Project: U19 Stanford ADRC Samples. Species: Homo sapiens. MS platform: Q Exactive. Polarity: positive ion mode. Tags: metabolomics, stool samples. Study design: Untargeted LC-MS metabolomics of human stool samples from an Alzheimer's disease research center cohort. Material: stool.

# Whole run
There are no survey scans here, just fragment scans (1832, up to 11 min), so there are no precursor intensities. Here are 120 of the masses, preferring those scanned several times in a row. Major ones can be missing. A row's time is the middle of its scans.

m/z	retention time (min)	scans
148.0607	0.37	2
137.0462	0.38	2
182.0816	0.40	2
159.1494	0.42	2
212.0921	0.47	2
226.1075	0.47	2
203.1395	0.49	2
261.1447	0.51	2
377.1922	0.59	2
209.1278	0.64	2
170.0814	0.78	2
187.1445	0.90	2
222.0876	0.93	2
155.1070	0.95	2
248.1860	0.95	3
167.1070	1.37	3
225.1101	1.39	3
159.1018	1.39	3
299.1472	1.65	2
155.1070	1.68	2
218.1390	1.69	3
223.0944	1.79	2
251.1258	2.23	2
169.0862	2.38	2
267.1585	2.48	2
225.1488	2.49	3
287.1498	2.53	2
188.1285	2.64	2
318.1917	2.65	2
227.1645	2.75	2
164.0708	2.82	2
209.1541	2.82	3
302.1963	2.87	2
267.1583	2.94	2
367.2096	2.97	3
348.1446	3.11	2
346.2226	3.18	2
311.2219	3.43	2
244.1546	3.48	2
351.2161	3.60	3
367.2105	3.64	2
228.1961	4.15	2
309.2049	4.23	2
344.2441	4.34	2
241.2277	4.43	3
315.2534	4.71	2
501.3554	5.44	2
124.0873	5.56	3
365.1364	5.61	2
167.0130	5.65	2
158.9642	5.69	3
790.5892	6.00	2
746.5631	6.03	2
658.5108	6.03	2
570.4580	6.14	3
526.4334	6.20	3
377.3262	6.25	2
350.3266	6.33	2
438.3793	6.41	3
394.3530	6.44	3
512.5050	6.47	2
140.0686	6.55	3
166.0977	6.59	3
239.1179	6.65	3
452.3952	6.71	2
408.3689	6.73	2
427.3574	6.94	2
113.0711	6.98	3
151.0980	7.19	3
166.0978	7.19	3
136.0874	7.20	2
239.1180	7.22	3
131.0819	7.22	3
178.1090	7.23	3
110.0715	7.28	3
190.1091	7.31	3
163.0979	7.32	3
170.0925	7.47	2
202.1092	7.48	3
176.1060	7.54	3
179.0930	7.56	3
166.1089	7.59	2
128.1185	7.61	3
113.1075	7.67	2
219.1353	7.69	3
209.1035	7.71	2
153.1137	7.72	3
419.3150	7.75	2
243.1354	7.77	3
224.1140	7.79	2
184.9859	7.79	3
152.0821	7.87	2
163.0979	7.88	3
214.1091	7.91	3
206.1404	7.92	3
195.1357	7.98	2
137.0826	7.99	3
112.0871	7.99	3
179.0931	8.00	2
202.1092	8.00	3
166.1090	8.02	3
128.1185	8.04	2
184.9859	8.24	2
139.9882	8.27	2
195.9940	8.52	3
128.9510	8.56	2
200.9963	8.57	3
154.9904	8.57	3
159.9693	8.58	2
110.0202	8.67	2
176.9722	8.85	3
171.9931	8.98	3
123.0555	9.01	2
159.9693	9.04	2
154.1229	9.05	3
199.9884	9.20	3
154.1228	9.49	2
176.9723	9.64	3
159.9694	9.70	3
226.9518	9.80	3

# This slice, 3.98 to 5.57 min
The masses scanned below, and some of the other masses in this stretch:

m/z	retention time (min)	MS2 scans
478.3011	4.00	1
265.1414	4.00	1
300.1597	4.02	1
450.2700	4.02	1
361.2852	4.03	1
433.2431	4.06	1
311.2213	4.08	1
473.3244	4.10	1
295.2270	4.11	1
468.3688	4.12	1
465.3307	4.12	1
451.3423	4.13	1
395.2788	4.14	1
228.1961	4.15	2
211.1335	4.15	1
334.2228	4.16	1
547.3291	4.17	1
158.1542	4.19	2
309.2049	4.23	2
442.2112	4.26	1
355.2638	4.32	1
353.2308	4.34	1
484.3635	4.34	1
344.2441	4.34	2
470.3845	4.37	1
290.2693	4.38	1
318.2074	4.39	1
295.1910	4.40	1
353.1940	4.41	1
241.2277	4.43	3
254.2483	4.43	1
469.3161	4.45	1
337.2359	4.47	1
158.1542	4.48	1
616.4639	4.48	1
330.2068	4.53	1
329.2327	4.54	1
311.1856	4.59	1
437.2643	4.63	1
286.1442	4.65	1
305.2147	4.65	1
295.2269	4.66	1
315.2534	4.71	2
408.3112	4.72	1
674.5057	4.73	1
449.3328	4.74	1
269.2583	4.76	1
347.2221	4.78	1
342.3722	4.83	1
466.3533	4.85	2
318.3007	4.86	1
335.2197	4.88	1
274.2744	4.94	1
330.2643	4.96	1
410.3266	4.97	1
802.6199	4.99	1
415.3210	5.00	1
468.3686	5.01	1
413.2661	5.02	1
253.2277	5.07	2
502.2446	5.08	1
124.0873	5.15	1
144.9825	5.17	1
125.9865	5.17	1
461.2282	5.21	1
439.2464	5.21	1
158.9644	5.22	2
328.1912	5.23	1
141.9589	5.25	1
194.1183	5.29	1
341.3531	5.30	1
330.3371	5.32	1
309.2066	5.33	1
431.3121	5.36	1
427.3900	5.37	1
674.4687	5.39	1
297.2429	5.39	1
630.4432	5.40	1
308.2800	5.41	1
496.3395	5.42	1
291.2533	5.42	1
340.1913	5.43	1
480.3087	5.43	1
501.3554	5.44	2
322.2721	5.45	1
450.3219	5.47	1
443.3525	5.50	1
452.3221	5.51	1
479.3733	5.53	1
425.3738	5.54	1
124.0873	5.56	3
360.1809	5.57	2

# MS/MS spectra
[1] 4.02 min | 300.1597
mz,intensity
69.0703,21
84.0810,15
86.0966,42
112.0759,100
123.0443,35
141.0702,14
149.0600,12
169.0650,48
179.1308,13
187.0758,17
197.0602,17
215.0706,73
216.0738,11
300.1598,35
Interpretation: Tentatively O=C(C=CC=CC=Cc1ccc(O)c(O)c1)N1CCCCC1 (C18H21NO3, [M+H]+).
Peak assignments:
  300.1598 = precursor
  215.0706 = C13H11O3+ (loss of C5H11N)
  197.0602 = C13H9O2+
  187.0758 = C12H11O2+
  179.1308 = C11H17NO+•
  169.0650 = C12H9O+
  149.0600 = C9H9O2+
  141.0702 = C11H9+
  123.0443 = C7H7O2+
  112.0759 = C6H10NO+
  86.0966 = C5H12N+
  84.0810 = C5H10N+
  69.0703 = C5H9+
Structure candidates for C18H21NO3 [M+H]+, most likely first:
  O=C(C=CC=CC=Cc1ccc(O)c(O)c1)N1CCCCC1, p=0.56
  something else, p=0.44

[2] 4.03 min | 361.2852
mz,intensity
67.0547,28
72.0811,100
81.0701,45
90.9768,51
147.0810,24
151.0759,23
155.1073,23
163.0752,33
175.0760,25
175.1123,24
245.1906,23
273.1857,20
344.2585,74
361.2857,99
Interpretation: Ion C22H37N2O2+, likely [M+H]+ of C22H36N2O2; structure open.
Peak assignments:
  361.2857 = precursor
  344.2585 = C22H34NO2+ (loss of NH3)
  273.1857 = C18H25O2+ (loss of C4H12N2)
  245.1906 = C17H25O+
  175.1123 = C12H15O+
  175.0760 = C11H11O2+
  163.0752 = C10H11O2+
  155.1073 = C9H15O2+
  151.0759 = C9H11O2+
  147.0810 = C10H11O+
  81.0701 = C6H9+
  72.0811 = C4H10N+
  67.0547 = C5H7+

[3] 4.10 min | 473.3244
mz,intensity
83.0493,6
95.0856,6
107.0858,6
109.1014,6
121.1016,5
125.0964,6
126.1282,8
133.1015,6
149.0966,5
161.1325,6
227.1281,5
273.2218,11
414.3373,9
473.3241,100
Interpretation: Ion C27H46NaO5+, likely [M+Na]+ of C27H46O5; structure open. This ion alone may not settle the call.
Peak assignments:
  473.3241 = precursor
  273.2218 = C19H29O+
  227.1281 = C12H19O4+
  161.1325 = C12H17+
  149.0966 = C10H13O+
  133.1015 = C10H13+
  125.0964 = C8H13O+
  121.1016 = C9H13+
  109.1014 = C8H13+
  107.0858 = C8H11+
  95.0856 = C7H11+
  83.0493 = C5H7O+

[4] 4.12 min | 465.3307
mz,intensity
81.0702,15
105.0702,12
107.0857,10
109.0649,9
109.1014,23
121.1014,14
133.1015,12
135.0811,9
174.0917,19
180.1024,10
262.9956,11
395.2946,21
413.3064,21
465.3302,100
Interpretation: Fragments with one fitting formula: 135.0811 C9H11O+, 133.1015 C10H13+, 121.1014 C9H13+, 109.1014 C8H13+, 109.0649 C7H9O+, 107.0857 C8H11+, 105.0702 C8H9+, 81.0702 C6H9+. Formula: undetermined. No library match.

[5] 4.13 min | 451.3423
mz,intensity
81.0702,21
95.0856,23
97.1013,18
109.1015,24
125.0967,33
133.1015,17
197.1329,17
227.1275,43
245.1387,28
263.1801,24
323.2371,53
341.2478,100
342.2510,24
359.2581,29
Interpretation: Comes out with scan 3, and the two masses fit one molecule, C27H46O5, as [M+Na]+ there and [M+H]+ here. That would make the ion C27H47O5+.
Peak assignments:
  245.1387 = C12H21O5+
  227.1275 = C12H19O4+
  197.1329 = C15H17+
  133.1015 = C10H13+
  125.0967 = C8H13O+
  109.1015 = C8H13+
  97.1013 = C7H13+
  95.0856 = C7H11+
  81.0702 = C6H9+

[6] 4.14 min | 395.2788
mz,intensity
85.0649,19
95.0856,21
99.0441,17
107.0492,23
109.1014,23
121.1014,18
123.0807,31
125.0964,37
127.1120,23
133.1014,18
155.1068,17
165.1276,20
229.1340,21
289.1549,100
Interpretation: Fragments with one fitting formula: 165.1276 C11H17O+, 155.1068 C9H15O2+, 133.1014 C10H13+, 127.1120 C8H15O+, 125.0964 C8H13O+, 123.0807 C8H11O+, 121.1014 C9H13+, 109.1014 C8H13+, 107.0492 C7H7O+, 99.0441 C5H7O2+, 95.0856 C7H11+, 85.0649 C5H9O+. Formula: undetermined. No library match.

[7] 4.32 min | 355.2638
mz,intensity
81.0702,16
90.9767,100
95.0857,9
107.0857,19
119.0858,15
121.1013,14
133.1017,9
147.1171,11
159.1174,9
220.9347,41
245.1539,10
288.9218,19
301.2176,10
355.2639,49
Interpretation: Ion formula C24H35O2+; adduct and structure open. This scan alone may not settle the call.

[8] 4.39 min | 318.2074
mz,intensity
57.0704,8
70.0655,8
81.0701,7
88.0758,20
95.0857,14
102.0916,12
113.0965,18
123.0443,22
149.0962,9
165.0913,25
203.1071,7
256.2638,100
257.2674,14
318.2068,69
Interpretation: Tentative composition C19H28NO3+. This spectrum alone may not be enough to confirm it.

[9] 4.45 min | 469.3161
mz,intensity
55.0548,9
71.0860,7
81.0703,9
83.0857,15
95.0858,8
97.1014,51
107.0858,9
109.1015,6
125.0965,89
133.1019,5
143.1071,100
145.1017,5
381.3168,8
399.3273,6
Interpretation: Ranked ion formulas (unconfirmed): C26H45O7+ 0.84. If C26H45O7+: assigned ions: 145.1017 C11H13+, 143.1071 C8H15O2+, 133.1019 C10H13+, 125.0965 C8H13O+, 109.1015 C8H13+, 107.0858 C8H11+, 97.1014 C7H13+, 95.0858 C7H11+, 83.0857 C6H11+, 81.0703 C6H9+, 71.0860 C5H11+, 55.0548 C4H7+. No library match.

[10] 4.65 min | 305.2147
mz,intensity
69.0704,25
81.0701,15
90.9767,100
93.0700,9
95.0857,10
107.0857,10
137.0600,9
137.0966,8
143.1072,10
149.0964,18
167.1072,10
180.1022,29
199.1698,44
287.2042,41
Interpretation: Losses from the precursor: H2O to 287.2042. Fragments with one fitting formula: 143.1072 C8H15O2+, 95.0857 C7H11+, 93.0700 C7H9+, 81.0701 C6H9+, 69.0704 C5H9+. Formula: undetermined. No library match.

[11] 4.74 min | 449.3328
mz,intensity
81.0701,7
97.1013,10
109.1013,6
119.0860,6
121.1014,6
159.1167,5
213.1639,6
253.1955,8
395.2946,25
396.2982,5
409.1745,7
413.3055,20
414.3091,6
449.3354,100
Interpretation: Fragments with one fitting formula: 159.1167 C12H15+, 121.1014 C9H13+, 119.0860 C9H11+, 109.1013 C8H13+, 97.1013 C7H13+, 81.0701 C6H9+. Formula: undetermined. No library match.

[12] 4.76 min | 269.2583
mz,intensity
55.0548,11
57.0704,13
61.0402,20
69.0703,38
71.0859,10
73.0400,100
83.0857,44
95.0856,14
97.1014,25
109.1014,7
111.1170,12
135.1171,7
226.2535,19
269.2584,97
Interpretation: Ion C16H33N2O+, likely [M+H]+ of C16H32N2O; structure open.
Peak assignments:
  269.2584 = precursor
  226.2535 = C15H32N+ (loss of HNCO)
  135.1171 = C10H15+
  111.1170 = C8H15+
  109.1014 = C8H13+
  97.1014 = C7H13+
  95.0856 = C7H11+
  83.0857 = C6H11+
  73.0400 = C2H5N2O+
  71.0859 = C5H11+
  69.0703 = C5H9+
  57.0704 = C4H9+
  55.0548 = C4H7+

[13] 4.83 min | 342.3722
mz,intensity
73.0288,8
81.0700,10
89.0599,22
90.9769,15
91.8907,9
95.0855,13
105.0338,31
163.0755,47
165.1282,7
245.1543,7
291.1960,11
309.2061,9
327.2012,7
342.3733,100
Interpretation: Tentative composition C22H48NO+. This spectrum alone may not be enough to confirm it.

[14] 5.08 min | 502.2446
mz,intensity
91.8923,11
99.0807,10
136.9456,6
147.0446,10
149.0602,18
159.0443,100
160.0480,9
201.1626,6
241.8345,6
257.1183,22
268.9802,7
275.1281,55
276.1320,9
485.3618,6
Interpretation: Ion C27H36NO8+, likely [M+NH4]+ of C27H32O8; structure open. This scan alone may not settle the call.
Peak assignments:
  275.1281 = C16H19O4+
  257.1183 = C16H17O3+
  159.0443 = C10H7O2+
  149.0602 = C9H9O2+
  147.0446 = C9H7O2+
  99.0807 = C6H11O+
Structure candidates for C27H32O8 [M+NH4]+, most likely first:
  O=C(CCCCCCCC(=O)OCCOC(=O)c1ccccc1)OCCOC(=O)c1ccccc1 (in silico), p=0.14
  something else, p=0.86

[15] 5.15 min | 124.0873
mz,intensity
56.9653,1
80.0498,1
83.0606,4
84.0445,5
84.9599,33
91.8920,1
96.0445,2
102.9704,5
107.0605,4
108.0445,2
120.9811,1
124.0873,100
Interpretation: Tentative composition C6H10N3+. This spectrum alone may not be enough to confirm it.

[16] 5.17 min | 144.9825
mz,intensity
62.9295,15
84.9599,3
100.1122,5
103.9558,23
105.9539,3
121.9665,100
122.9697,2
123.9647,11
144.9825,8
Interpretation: Likely inorganic or metal-containing ion.

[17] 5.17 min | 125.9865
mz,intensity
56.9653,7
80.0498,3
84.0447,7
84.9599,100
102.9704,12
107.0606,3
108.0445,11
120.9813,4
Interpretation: Probably not a sample metabolite as such: calcium adduct ion, CaC3H4NO2+.

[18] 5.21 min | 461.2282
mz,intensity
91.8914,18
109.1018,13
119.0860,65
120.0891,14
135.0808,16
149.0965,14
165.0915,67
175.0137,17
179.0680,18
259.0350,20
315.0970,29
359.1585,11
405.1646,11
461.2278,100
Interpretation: Tentative composition C20H39NaO8P+.
Peak assignments:
  461.2278 = precursor
  405.1646 = C16H31NaO8P+ (loss of C4H8)
  315.0970 = C12H21NaO6P+
  259.0350 = C8H13NaO6P+
  179.0680 = C8H12NaO3+
  175.0137 = C4H9NaO4P+
  165.0915 = C10H13O2+
  149.0965 = C10H13O+
  135.0808 = C9H11O+
  119.0860 = C9H11+
  109.1018 = C8H13+

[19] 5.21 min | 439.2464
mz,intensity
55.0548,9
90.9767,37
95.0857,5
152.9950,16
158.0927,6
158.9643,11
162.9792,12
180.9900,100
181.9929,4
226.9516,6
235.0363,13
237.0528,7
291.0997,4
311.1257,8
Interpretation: Ion C20H40O8P+, likely [M+H]+ of C20H39O8P; structure open.
Peak assignments:
  311.1257 = C12H24O7P+
  237.0528 = C8H14O6P+
  235.0363 = C8H12O6P+
  180.9900 = C4H6O6P+
  162.9792 = C4H4O5P+
  152.9950 = C3H6O5P+
  95.0857 = C7H11+
  55.0548 = C4H7+
Structure candidates for C20H39O8P [M+H]+, most likely first:
  CCCCOC(=O)C(CC(=O)OCCCCO)P(=O)(OCCCC)OCCCC (in silico), p=0.13
  CCCCOC(=O)CC(C(=O)OCCCC)P(=O)(OCCCC)OCCC(C)O (in silico), p=0.03
  something else, p=0.84

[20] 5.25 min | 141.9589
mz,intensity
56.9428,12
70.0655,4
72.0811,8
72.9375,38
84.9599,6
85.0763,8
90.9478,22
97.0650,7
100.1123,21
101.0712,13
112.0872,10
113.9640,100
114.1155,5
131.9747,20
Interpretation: Likely inorganic or metal-containing ion.

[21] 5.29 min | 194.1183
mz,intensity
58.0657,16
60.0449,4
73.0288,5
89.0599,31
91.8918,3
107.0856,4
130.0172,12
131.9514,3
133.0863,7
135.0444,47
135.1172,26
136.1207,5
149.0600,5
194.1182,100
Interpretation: Tentative composition C11H16NO2+.
Peak assignments:
  194.1182 = precursor
  149.0600 = C9H9O2+ (loss of C2H7N)
  135.1172 = C10H15+ (loss of CHNO2)
  135.0444 = C8H7O2+ (loss of C3H9N)
  107.0856 = C8H11+ (loss of C3H5NO2)
  73.0288 = C3H5O2+
  60.0449 = C2H6NO+
  58.0657 = C3H8N+

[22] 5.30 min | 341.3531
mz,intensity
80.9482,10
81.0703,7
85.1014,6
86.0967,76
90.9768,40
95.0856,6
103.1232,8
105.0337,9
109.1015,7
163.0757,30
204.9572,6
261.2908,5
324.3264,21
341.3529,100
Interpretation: Ion C21H45N2O+, likely [M+H]+ of C21H44N2O; structure open. This scan alone may not settle the call.
Peak assignments:
  341.3529 = precursor
  324.3264 = C21H42NO+ (loss of NH3)
  109.1015 = C8H13+
  103.1232 = C5H15N2+
  95.0856 = C7H11+
  86.0967 = C5H12N+
  85.1014 = C6H13+
  81.0703 = C6H9+

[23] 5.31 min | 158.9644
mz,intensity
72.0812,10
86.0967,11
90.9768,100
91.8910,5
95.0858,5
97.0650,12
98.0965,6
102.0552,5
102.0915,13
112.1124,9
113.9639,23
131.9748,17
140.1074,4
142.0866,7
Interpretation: Likely salt cluster ion. This scan alone may not settle the call.

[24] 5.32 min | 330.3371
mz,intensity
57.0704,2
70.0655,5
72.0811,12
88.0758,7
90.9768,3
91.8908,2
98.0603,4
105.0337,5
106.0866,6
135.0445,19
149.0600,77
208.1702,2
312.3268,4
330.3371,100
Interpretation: Ion C20H44NO2+, likely [M+NH4]+ of C20H40O2; structure open.

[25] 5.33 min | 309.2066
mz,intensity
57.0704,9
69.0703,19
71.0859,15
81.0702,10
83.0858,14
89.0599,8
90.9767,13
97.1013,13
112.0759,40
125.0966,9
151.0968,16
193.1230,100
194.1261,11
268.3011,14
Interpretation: Ion C18H29O4+, likely [M+H]+ of C18H28O4; structure open.
Peak assignments:
  193.1230 = C12H17O2+
  151.0968 = C6H15O4+
  125.0966 = C8H13O+
  97.1013 = C7H13+
  83.0858 = C6H11+
  81.0702 = C6H9+
  71.0859 = C5H11+
  69.0703 = C5H9+
  57.0704 = C4H9+

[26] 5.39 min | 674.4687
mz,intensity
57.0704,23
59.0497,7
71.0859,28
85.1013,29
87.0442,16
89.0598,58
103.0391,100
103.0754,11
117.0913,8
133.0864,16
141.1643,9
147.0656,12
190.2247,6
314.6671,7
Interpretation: [M+NH4]+ of C32H64O13; a weak lead is CCCCCCCCCCOCCOCCOCCOCCOCCOCCOCCOCCOCCOCCOCC(=O)O or something close to it.
Peak assignments:
  147.0656 = C6H11O4+
  141.1643 = C10H21+
  133.0864 = C6H13O3+
  117.0913 = C6H13O2+
  103.0754 = C5H11O2+
  103.0391 = C4H7O3+
  89.0598 = C4H9O2+
  87.0442 = C4H7O2+
  85.1013 = C6H13+
  71.0859 = C5H11+
  59.0497 = C3H7O+
  57.0704 = C4H9+

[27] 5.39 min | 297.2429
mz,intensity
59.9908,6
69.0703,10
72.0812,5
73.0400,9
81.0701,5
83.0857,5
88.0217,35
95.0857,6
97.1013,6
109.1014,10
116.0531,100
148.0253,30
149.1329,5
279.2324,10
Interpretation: Ion formula C18H33O3+; adduct and structure open. This scan alone may not settle the call. Some main peaks are unassigned, so the spectrum may be mixed.

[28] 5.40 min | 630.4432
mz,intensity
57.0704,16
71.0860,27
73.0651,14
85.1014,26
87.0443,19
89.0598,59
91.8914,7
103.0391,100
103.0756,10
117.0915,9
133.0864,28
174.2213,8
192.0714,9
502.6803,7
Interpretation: [M+NH4]+ of C30H60O12; a weak lead is CCCCCCCCCCOCCOCCOCCOCCOCCOCCOCCOCCOCCOCC(=O)O or something close to it.
Peak assignments:
  133.0864 = C6H13O3+
  117.0915 = C6H13O2+
  103.0756 = C5H11O2+
  103.0391 = C4H7O3+
  89.0598 = C4H9O2+
  87.0443 = C4H7O2+
  85.1014 = C6H13+
  73.0651 = C4H9O+
  71.0860 = C5H11+
  57.0704 = C4H9+

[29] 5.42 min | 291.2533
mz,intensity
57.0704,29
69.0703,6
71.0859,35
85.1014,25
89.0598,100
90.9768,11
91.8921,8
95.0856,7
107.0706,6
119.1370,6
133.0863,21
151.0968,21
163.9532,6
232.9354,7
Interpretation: Likely 2-[2-(2-decoxyethoxy)ethoxy]ethanol, CCCCCCCCCCOCCOCCOCCO or a close isomer (C16H34O4, [M+H]+). Class: Organooxygen compounds.
Peak assignments:
  151.0968 = C6H15O4+
  107.0706 = C4H11O3+
  95.0856 = C7H11+
  85.1014 = C6H13+
  71.0859 = C5H11+
  69.0703 = C5H9+
  57.0704 = C4H9+

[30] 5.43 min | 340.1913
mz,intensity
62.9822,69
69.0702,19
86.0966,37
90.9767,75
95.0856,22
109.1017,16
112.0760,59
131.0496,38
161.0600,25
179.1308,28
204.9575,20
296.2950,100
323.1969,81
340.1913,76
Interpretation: Ion formula C21H26NO3+; adduct and structure open. This scan alone may not settle the call. Some main peaks are unassigned, so the spectrum may be mixed.

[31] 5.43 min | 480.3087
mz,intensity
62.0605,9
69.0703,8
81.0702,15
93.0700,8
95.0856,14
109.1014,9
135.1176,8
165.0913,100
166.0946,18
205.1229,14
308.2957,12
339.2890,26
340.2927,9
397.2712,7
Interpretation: Likely the lipid LPE 18:1 (C23H46NO7P, [M+H]+).
Peak assignments:
  397.2712 = C19H42O6P+ (loss of C4H5NO)
  339.2890 = C21H39O3+
  308.2957 = C20H38NO+
  205.1229 = C13H17O2+
  165.0913 = C10H13O2+
  135.1176 = C10H15+
  109.1014 = C8H13+
  95.0856 = C7H11+
  93.0700 = C7H9+
  81.0702 = C6H9+
  69.0703 = C5H9+
  62.0605 = C2H8NO+

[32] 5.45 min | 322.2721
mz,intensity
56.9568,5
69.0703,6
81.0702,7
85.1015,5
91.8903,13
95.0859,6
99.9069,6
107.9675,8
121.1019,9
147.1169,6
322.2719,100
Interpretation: Ion formula C18H37NNaO2+; adduct and structure open. This ion alone may not settle the call.
Peak assignments:
  322.2719 = precursor
  147.1169 = C11H15+
  121.1019 = C9H13+
  95.0859 = C7H11+
  85.1015 = C6H13+
  81.0702 = C6H9+
  69.0703 = C5H9+

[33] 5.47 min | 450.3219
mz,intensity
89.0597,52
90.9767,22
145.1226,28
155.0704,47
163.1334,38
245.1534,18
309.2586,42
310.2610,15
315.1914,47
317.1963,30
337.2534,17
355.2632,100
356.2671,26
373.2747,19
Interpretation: Ion C26H44NO5+, likely [M+NH4]+ of C26H40O5; structure open.
Peak assignments:
  373.2747 = C24H37O3+ (loss of C2H7NO2)
  355.2632 = C24H35O2+
  337.2534 = C24H33O+
  309.2586 = C23H33+
  245.1534 = C16H21O2+
  163.1334 = C8H19O3+
  155.0704 = C8H11O3+
  145.1226 = C8H17O2+
Structure candidates for C26H40O5 [M+NH4]+, most likely first:
  CC(=O)OC1CCC2(C)C(CCC3C2CC(=O)C2(C)C(C(C)CCC(=O)O)CCC32)C1, p=0.38
  CC(=O)OC1CCC2(C)C(CC(=O)C3C2CCC2(C)C(C(C)CCC(=O)O)CCC32)C1, p=0.04
  CC(=O)OC1CC2CCC3C(CCC4(C)C(C(C)CCC(=O)O)CCC34)C2(C)CC1=O, p=0.03
  something else, p=0.55

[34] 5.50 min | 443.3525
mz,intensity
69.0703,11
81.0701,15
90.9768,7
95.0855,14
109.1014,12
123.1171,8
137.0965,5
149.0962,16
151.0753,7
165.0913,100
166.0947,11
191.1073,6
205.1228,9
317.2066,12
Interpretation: Ion C29H47O3+, likely [M+H]+ of C29H46O3; structure open.
Peak assignments:
  205.1228 = C13H17O2+
  191.1073 = C12H15O2+
  165.0913 = C10H13O2+
  151.0753 = C9H11O2+
  149.0962 = C10H13O+
  137.0965 = C9H13O+
  123.1171 = C9H15+
  109.1014 = C8H13+
  95.0855 = C7H11+
  81.0701 = C6H9+
  69.0703 = C5H9+
Structure candidates for C29H46O3 [M+H]+, most likely first:
  CC(C)=CCCC(C)=CCCC(C)=CCCC(C)(O)CCc1c(C)c(O)c(C)c(C)c1O, p=0.17
  CC(C)=CCCC(C)=CCCC(C)=CCCC(C)(O)CCc1c(C)c(C)c(O)c(O)c1C, p=0.05
  something else, p=0.78

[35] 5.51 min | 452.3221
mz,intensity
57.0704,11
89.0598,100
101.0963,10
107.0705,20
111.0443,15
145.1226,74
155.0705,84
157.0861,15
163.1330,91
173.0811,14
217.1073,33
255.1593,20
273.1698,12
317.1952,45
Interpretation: Likely Bis[2-(2-butoxyethoxy)ethyl] hexandioate, CCCCOCCOCCOC(=O)CCCCC(=O)OCCOCCOCCCC (C22H42O8, [M+NH4]+).
Peak assignments:
  217.1073 = C10H17O5+
  173.0811 = C8H13O4+
  163.1330 = C8H19O3+ (*OCCOCCOCCCC)
  157.0861 = C8H13O3+
  155.0705 = C8H11O3+
  145.1226 = C8H17O2+ (*CCOCCOCCCC)
  111.0443 = C6H7O2+
  107.0705 = C4H11O3+
  101.0963 = C6H13O+ (*CCOCCCC)
  89.0598 = C4H9O2+
  57.0704 = C4H9+ (*CCCC)
Structure candidates for C22H42O8 [M+NH4]+, most likely first:
  Bis[2-(2-butoxyethoxy)ethyl] hexandioate, CCCCOCCOCCOC(=O)CCCCC(=O)OCCOCCOCCCC, p=0.70
  bis[2-(2-butoxyethoxy)ethyl] 2-propylpropanedioate, CCCCOCCOCCOC(=O)C(CCC)C(=O)OCCOCCOCCCC, p=0.03
  something else, p=0.27

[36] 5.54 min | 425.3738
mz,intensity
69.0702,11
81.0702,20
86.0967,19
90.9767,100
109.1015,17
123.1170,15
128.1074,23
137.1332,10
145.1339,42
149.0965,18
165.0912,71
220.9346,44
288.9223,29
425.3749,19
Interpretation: Ion C25H49N2O3+, likely [M+H]+ of C25H48N2O3; structure open. This scan alone may not settle the call.
Peak assignments:
  425.3749 = precursor
  165.0912 = C10H13O2+
  149.0965 = C10H13O+
  145.1339 = C7H17N2O+
  137.1332 = C10H17+
  128.1074 = C7H14NO+
  123.1170 = C9H15+
  109.1015 = C8H13+
  86.0967 = C5H12N+
  81.0702 = C6H9+
  69.0702 = C5H9+

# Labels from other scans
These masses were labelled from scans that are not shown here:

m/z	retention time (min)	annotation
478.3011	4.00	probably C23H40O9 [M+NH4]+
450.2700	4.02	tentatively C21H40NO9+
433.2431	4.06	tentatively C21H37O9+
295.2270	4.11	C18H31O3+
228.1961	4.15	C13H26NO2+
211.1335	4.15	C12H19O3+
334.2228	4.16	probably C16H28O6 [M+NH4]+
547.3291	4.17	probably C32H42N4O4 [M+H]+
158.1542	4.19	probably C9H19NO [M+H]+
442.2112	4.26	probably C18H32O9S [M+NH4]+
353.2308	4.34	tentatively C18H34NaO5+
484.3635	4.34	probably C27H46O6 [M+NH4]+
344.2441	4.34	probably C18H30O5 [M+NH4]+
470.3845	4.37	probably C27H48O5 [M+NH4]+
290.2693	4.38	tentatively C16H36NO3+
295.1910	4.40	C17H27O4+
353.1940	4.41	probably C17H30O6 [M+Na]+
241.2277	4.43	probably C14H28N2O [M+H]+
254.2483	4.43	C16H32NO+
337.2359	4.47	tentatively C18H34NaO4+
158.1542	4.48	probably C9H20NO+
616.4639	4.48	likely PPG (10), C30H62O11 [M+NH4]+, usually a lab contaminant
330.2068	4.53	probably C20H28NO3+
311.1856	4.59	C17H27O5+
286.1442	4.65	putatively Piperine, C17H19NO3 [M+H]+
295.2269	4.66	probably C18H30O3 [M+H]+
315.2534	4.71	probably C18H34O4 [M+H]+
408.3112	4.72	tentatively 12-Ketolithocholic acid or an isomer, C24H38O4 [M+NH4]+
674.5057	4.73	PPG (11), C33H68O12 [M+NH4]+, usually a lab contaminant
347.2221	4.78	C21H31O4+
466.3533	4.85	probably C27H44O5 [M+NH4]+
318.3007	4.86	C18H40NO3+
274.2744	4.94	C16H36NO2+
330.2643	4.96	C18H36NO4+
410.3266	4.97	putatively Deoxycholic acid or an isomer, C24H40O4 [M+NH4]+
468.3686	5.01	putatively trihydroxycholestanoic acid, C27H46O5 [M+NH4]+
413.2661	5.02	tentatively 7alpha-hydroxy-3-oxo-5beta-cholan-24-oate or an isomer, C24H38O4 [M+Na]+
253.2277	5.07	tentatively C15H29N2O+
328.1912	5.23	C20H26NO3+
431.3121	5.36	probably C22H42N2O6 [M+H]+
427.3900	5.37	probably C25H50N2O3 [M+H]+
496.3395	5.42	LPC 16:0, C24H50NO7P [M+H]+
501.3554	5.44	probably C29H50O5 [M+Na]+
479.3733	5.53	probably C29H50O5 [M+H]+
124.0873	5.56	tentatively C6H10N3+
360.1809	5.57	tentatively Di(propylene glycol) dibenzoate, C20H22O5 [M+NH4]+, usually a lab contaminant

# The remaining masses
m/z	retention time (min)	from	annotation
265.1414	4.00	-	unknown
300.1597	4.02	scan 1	tentatively O=C(C=CC=CC=Cc1ccc(O)c(O)c1)N1CCCCC1, C18H21NO3 [M+H]+
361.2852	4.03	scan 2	probably C22H36N2O2 [M+H]+
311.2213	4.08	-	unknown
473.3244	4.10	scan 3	probably C27H46O5 [M+Na]+
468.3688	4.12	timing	probably [M+NH4]+ of the molecule that gives 473.3244 (C27H46O5)
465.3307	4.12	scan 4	unknown
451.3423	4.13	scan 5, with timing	probably [M+H]+ of the molecule that gives 473.3244 (C27H46O5)
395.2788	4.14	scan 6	unknown
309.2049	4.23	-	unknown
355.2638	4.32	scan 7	probably C24H35O2+
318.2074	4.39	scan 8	tentatively C19H28NO3+
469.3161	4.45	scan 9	unknown
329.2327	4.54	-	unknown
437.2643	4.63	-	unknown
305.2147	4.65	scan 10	unknown
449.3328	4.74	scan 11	unknown
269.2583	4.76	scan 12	probably C16H32N2O [M+H]+
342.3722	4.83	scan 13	tentatively C22H48NO+
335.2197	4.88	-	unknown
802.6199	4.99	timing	probably [2M+NH4]+ of the molecule that gives 410.3266 (putatively Deoxycholic acid or an isomer)
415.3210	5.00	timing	probably [M+H-2H2O]+ of the molecule that gives 468.3686 (putatively trihydroxycholestanoic acid)
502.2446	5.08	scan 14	probably C27H32O8 [M+NH4]+
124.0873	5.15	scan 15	tentatively C6H10N3+
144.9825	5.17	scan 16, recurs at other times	probably an inorganic or metal-containing ion (perhaps background, or a peak's tail)
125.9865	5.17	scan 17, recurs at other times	probably a calcium adduct ion (perhaps background, or a peak's tail)
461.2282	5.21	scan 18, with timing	probably [M+Na]+ of the molecule that gives 439.2464 (C20H39O8P)
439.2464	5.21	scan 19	probably C20H39O8P [M+H]+
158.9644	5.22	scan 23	probably a salt cluster ion
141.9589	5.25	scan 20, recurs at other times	probably an inorganic or metal-containing ion (perhaps background, or a peak's tail)
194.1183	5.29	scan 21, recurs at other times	tentatively C11H16NO2+ (perhaps background, or a peak's tail)
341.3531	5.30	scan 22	probably C21H44N2O [M+H]+
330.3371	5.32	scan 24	probably C20H40O2 [M+NH4]+
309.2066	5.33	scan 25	probably C18H28O4 [M+H]+
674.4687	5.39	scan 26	tentatively CCCCCCCCCCOCCOCCOCCOCCOCCOCCOCCOCCOCCOCCOCC(=O)O or an isomer, C32H64O13 [M+NH4]+, usually a lab contaminant
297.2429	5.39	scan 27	probably C18H33O3+ (the spectrum may be mixed)
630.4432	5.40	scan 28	tentatively CCCCCCCCCCOCCOCCOCCOCCOCCOCCOCCOCCOCCOCC(=O)O or an isomer, C30H60O12 [M+NH4]+, usually a lab contaminant
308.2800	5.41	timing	probably [M+NH4]+ of the molecule that gives 291.2533 (likely 2-[2-(2-decoxyethoxy)ethoxy]ethanol or an isomer), usually a lab contaminant
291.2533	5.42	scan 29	likely 2-[2-(2-decoxyethoxy)ethoxy]ethanol or an isomer, C16H34O4 [M+H]+, usually a lab contaminant
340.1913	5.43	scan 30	probably C21H26NO3+ (the spectrum may be mixed)
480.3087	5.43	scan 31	likely LPE 18:1, C23H46NO7P [M+H]+
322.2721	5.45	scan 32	probably C18H37NNaO2+
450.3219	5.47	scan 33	probably C26H40O5 [M+NH4]+
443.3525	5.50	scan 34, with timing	probably [M+H-2H2O]+ of the molecule that gives 479.3733 (C29H50O5)
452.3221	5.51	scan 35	likely Bis[2-(2-butoxyethoxy)ethyl] hexandioate, C22H42O8 [M+NH4]+, usually a lab contaminant
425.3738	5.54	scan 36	probably C25H48N2O3 [M+H]+

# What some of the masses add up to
- At 4.10 min, 3 masses probably come from one molecule, C27H46O5: 473.3244 [M+Na]+, 451.3423 [M+H]+ and 468.3688 [M+NH4]+.
- At 4.97 min, 2 masses probably come from one molecule, putatively Deoxycholic acid or an isomer (C24H40O4): 410.3266 [M+NH4]+ and 802.6199 [2M+NH4]+.
- At 5.01 min, 2 masses probably come from one molecule, putatively trihydroxycholestanoic acid (C27H46O5): 468.3686 [M+NH4]+ and 415.3210 [M+H-2H2O]+.
- At 5.21 min, 2 masses probably come from one molecule, C20H39O8P: 439.2464 [M+H]+ and 461.2282 [M+Na]+.
- At 5.42 min, 2 masses probably come from one molecule, likely 2-[2-(2-decoxyethoxy)ethoxy]ethanol or an isomer (C16H34O4), usually a lab contaminant: 291.2533 [M+H]+ and 308.2800 [M+NH4]+.
- At 5.53 min, 2 masses probably come from one molecule, C29H50O5: 479.3733 [M+H]+ and 443.3525 [M+H-2H2O]+.